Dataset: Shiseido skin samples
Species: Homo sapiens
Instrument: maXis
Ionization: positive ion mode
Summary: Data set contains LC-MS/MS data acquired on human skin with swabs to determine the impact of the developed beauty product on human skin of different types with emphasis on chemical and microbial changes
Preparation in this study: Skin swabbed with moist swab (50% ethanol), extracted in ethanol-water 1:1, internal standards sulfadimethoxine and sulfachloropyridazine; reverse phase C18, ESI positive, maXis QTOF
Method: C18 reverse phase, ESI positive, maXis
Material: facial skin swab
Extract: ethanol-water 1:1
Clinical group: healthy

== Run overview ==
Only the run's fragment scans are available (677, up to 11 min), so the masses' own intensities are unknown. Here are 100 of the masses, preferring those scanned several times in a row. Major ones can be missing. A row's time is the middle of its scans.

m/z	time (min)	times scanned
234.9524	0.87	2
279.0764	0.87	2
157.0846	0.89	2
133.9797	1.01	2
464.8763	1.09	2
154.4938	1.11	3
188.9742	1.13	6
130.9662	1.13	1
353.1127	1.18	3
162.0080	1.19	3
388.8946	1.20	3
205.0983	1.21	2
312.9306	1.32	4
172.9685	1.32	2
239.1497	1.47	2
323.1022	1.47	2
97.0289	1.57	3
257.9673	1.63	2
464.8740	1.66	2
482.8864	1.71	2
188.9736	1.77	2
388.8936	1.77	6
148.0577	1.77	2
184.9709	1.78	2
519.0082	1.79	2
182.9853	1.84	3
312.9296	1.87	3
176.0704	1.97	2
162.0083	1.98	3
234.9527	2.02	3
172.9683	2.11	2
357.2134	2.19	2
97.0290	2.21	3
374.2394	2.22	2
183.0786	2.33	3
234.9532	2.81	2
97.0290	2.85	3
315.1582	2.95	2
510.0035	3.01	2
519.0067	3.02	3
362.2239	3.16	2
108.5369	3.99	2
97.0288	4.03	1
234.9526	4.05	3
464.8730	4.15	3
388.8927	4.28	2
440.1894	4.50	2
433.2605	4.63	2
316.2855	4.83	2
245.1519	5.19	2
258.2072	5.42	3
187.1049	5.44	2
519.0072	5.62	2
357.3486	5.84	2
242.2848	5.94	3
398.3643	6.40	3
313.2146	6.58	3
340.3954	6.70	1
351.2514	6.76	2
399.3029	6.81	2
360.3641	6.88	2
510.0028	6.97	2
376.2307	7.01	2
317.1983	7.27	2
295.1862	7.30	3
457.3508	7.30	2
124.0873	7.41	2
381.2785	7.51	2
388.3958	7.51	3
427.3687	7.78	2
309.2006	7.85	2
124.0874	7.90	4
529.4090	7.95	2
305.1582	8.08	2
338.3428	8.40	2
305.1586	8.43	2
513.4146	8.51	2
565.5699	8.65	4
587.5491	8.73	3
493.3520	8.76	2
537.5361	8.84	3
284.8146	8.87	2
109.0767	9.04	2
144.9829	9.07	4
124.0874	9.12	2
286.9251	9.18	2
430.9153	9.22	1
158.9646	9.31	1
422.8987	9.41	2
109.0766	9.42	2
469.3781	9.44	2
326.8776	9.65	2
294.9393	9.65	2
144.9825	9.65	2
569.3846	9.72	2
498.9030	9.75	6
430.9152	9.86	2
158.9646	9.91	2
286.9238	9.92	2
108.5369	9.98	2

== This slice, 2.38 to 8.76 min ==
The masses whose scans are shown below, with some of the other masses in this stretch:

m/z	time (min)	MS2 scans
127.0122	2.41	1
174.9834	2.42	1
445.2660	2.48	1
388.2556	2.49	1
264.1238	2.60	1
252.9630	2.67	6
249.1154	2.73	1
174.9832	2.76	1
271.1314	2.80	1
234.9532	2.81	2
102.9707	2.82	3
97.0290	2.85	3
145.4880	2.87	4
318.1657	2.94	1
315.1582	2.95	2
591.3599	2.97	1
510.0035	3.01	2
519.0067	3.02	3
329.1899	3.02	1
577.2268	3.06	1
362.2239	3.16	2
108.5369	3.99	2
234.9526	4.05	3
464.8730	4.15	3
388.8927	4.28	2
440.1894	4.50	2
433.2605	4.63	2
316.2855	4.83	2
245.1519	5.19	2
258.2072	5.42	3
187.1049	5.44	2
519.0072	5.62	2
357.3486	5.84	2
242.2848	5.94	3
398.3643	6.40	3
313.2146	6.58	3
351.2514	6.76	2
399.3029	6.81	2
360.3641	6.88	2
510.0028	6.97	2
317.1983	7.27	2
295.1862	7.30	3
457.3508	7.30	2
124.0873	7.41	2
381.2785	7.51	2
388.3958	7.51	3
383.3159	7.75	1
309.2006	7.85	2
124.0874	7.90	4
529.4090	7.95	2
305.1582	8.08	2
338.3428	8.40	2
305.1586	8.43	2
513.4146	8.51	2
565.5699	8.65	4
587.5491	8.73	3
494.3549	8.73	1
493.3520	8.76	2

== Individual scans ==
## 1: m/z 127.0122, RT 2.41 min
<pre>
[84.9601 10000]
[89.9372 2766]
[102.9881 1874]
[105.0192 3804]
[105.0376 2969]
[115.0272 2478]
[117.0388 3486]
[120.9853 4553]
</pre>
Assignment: Likely inorganic or metal-containing ion. A better scan would help confirm this. (p = 0.57)

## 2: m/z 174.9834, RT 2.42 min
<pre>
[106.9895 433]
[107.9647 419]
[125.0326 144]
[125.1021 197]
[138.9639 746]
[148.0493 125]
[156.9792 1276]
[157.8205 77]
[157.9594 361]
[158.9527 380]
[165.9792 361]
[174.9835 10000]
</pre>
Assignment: Likely inorganic or metal-containing ion. A better scan would help confirm this. (p = 0.75)

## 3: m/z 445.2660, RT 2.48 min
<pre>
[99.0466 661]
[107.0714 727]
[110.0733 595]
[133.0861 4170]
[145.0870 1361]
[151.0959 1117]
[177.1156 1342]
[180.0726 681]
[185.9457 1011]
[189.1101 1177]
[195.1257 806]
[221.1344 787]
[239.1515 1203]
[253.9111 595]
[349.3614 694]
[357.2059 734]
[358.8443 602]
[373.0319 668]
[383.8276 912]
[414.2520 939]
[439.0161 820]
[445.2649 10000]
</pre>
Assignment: Ion formula probably C19H41O11+. A better scan would help confirm this.

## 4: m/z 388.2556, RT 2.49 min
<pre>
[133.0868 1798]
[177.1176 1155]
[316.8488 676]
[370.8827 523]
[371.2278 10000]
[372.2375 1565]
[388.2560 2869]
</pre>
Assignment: Ion formula probably C16H38NO9+. Another ion of the same compound would help confirm this. (p = 0.85).
Peak assignments: 133.0868: C6H13O3+ | 371.2278: C16H35O9+ | 388.2560: C16H38NO9+ (precursor)

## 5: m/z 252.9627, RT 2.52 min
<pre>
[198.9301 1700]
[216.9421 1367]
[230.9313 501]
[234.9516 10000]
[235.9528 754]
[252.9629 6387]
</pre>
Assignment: Likely inorganic or metal-containing ion. (p = 0.80)

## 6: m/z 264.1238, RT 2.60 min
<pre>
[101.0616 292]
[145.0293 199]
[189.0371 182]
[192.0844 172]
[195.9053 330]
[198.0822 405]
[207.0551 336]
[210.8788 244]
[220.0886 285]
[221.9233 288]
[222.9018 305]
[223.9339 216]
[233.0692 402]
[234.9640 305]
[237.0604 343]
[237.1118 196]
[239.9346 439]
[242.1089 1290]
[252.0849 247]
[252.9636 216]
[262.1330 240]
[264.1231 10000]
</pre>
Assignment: Mass differences fit HCN to 237.1118.

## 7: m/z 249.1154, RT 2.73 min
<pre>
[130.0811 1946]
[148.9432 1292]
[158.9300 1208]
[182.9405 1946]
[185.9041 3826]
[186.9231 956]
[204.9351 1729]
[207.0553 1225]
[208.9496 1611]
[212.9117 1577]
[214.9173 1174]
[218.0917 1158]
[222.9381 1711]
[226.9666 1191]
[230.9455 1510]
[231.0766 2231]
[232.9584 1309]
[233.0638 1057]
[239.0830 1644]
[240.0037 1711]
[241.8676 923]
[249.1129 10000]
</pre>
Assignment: Ion formula probably C14H17O4+. A better scan would help confirm this. Some main peaks are unassigned, so the spectrum may be mixed.

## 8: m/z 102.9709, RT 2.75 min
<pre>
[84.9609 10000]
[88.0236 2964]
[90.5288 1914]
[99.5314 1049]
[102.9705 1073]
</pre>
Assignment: Likely inorganic or metal-containing ion. A better scan would help confirm this. (p = 0.78)

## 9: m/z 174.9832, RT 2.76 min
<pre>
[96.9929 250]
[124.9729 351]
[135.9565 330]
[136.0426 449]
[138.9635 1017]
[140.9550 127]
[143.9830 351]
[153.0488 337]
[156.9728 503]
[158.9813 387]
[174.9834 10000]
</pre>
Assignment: Likely inorganic or metal-containing ion. A better scan would help confirm this. (p = 0.78)

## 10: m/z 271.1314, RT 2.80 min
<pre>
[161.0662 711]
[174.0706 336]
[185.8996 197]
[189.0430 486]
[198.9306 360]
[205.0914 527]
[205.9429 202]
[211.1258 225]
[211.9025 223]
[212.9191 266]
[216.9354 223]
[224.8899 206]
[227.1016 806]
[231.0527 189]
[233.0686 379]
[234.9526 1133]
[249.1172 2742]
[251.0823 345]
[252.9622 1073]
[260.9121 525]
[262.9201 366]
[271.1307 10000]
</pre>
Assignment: Likely calcium adduct ion: CaC11H23N2O3+. (p = 0.57)

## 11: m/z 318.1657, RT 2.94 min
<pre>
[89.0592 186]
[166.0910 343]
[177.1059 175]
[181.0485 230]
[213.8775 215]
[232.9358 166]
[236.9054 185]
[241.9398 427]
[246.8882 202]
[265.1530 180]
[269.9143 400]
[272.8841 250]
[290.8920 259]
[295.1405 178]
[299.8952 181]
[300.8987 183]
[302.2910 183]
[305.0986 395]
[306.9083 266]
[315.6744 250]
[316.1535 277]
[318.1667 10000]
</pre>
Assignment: Ion formula probably C16H25NNaO4+. Another ion of the same compound would help confirm this.

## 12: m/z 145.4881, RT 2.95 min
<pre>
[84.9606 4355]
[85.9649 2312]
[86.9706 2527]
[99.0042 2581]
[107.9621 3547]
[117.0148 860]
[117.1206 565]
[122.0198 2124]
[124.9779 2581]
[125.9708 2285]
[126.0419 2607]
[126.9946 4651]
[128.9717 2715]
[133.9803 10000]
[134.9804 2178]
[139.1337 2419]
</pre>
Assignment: Likely inorganic or metal-containing ion. A better scan would help confirm this. (p = 0.63)

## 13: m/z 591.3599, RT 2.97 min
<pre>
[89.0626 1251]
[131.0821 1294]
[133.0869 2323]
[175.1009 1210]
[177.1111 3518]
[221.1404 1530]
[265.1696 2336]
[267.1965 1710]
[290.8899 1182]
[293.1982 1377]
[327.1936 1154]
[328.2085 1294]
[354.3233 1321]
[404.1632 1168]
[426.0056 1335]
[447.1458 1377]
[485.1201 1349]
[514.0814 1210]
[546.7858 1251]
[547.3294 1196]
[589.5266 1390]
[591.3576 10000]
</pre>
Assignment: Likely HO-PEG13-OH, OCCOCCOCCOCCOCCOCCOCCOCCOCCOCCOCCOCCOCCO (C26H54O14, [M+H]+).

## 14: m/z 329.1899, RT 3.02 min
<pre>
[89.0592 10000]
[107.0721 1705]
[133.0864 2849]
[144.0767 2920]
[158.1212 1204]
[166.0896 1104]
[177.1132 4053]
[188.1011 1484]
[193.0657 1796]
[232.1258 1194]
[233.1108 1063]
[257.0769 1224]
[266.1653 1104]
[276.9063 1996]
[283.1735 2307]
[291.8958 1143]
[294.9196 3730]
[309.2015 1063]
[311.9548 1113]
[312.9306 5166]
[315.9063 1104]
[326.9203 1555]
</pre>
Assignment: Ion formula probably C19H25N2O3+. A better scan would help confirm this. Some main peaks are unassigned, so the spectrum may be mixed.

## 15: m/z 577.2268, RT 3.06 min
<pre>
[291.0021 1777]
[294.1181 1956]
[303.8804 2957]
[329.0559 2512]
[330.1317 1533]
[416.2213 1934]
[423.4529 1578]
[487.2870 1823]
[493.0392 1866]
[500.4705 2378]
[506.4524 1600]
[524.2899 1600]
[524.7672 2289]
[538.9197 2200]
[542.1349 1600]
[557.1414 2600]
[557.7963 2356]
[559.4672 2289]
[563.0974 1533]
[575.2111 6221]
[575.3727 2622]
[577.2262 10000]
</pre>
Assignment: Ion formula probably C27H38NaO12+. Another ion of the same compound would help confirm this. Some main peaks are unassigned, so the spectrum may be mixed.

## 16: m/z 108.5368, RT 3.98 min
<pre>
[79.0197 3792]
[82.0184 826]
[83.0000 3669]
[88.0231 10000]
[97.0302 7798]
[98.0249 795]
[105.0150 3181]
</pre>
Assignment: No annotation.

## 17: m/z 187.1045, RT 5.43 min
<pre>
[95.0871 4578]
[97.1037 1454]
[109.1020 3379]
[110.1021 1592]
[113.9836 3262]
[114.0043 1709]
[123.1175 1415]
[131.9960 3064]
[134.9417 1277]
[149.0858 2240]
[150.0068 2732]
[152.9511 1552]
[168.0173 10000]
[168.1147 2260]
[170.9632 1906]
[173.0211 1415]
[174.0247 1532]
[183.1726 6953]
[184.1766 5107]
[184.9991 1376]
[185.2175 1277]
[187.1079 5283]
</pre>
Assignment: Unknown.

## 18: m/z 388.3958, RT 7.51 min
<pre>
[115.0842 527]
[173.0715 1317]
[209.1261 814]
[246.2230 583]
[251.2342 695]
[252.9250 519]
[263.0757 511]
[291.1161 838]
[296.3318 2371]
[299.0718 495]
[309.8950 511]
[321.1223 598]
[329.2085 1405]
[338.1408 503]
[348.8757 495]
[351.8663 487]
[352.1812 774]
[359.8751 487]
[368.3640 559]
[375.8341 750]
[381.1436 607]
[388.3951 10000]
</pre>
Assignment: Tentatively N-Benzyldimethylstearyl ammonium, CCCCCCCCCCCCCCCCCC[N+](C)(C)Cc1ccccc1 or a related isomer (C27H50N, [M]+).

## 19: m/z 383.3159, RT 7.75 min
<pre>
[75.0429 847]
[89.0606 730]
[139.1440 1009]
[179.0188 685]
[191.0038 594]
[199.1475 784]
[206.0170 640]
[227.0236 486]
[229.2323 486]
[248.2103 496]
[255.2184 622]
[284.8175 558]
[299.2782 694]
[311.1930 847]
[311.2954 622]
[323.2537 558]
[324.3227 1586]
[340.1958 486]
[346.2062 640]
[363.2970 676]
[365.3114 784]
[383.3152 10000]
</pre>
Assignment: Not annotated.

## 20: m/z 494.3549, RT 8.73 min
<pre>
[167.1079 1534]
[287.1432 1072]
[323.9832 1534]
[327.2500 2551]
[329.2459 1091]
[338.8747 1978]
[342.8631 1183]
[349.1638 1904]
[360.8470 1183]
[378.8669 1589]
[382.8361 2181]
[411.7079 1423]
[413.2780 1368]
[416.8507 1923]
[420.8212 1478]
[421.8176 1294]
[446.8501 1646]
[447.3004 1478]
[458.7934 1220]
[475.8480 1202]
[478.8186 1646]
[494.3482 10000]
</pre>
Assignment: Ion formula probably C27H50NaO6+. What was isolated is the M+1 isotope of that ion.

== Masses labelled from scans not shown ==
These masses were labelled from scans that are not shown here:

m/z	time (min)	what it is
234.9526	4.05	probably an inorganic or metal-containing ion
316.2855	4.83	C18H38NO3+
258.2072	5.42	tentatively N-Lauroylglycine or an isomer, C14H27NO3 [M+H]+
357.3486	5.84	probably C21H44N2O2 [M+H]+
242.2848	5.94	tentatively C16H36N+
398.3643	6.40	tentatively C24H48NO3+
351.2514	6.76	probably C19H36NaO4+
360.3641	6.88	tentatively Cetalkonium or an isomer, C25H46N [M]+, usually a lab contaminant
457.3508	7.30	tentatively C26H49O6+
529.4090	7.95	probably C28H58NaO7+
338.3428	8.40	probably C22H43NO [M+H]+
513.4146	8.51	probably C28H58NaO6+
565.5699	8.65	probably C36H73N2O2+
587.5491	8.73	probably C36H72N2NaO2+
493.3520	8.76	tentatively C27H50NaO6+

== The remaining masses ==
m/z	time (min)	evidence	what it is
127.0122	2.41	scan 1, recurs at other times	probably an inorganic or metal-containing ion (perhaps background, or a peak's tail)
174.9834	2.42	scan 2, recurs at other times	probably an inorganic or metal-containing ion (perhaps background, or a peak's tail)
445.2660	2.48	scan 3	tentatively C19H41O11+
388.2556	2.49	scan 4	tentatively C16H38NO9+
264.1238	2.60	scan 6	unknown
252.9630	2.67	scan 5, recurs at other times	probably an inorganic or metal-containing ion (perhaps background, or a peak's tail)
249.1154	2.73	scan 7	tentatively C14H17O4+ (the spectrum may be mixed)
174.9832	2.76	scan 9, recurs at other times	probably an inorganic or metal-containing ion (perhaps background, or a peak's tail)
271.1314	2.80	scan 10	probably a calcium adduct ion
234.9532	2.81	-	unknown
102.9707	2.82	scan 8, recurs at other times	probably an inorganic or metal-containing ion (perhaps background, or a peak's tail)
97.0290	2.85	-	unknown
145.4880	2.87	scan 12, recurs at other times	probably an inorganic or metal-containing ion (perhaps background, or a peak's tail)
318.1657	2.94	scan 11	tentatively C16H25NNaO4+
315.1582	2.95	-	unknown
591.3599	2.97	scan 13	likely HO-PEG13-OH, C26H54O14 [M+H]+, usually a lab contaminant
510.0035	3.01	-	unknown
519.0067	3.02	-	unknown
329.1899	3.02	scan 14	tentatively C19H25N2O3+ (the spectrum may be mixed)
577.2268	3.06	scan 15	tentatively C27H38NaO12+ (the spectrum may be mixed)
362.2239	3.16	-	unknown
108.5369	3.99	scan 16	unknown
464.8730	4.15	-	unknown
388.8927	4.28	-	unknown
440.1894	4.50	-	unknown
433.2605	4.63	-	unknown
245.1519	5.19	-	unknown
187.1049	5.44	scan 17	unknown
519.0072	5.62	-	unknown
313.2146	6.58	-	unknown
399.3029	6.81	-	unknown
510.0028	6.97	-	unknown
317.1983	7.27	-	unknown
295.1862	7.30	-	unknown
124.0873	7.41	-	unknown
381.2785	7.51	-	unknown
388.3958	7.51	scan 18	tentatively N-Benzyldimethylstearyl ammonium or an isomer, C27H50N [M]+, usually a lab contaminant
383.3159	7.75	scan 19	unknown
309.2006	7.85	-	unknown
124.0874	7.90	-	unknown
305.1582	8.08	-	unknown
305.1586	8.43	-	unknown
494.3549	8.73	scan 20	perhaps an isotope peak of C27H50NaO6+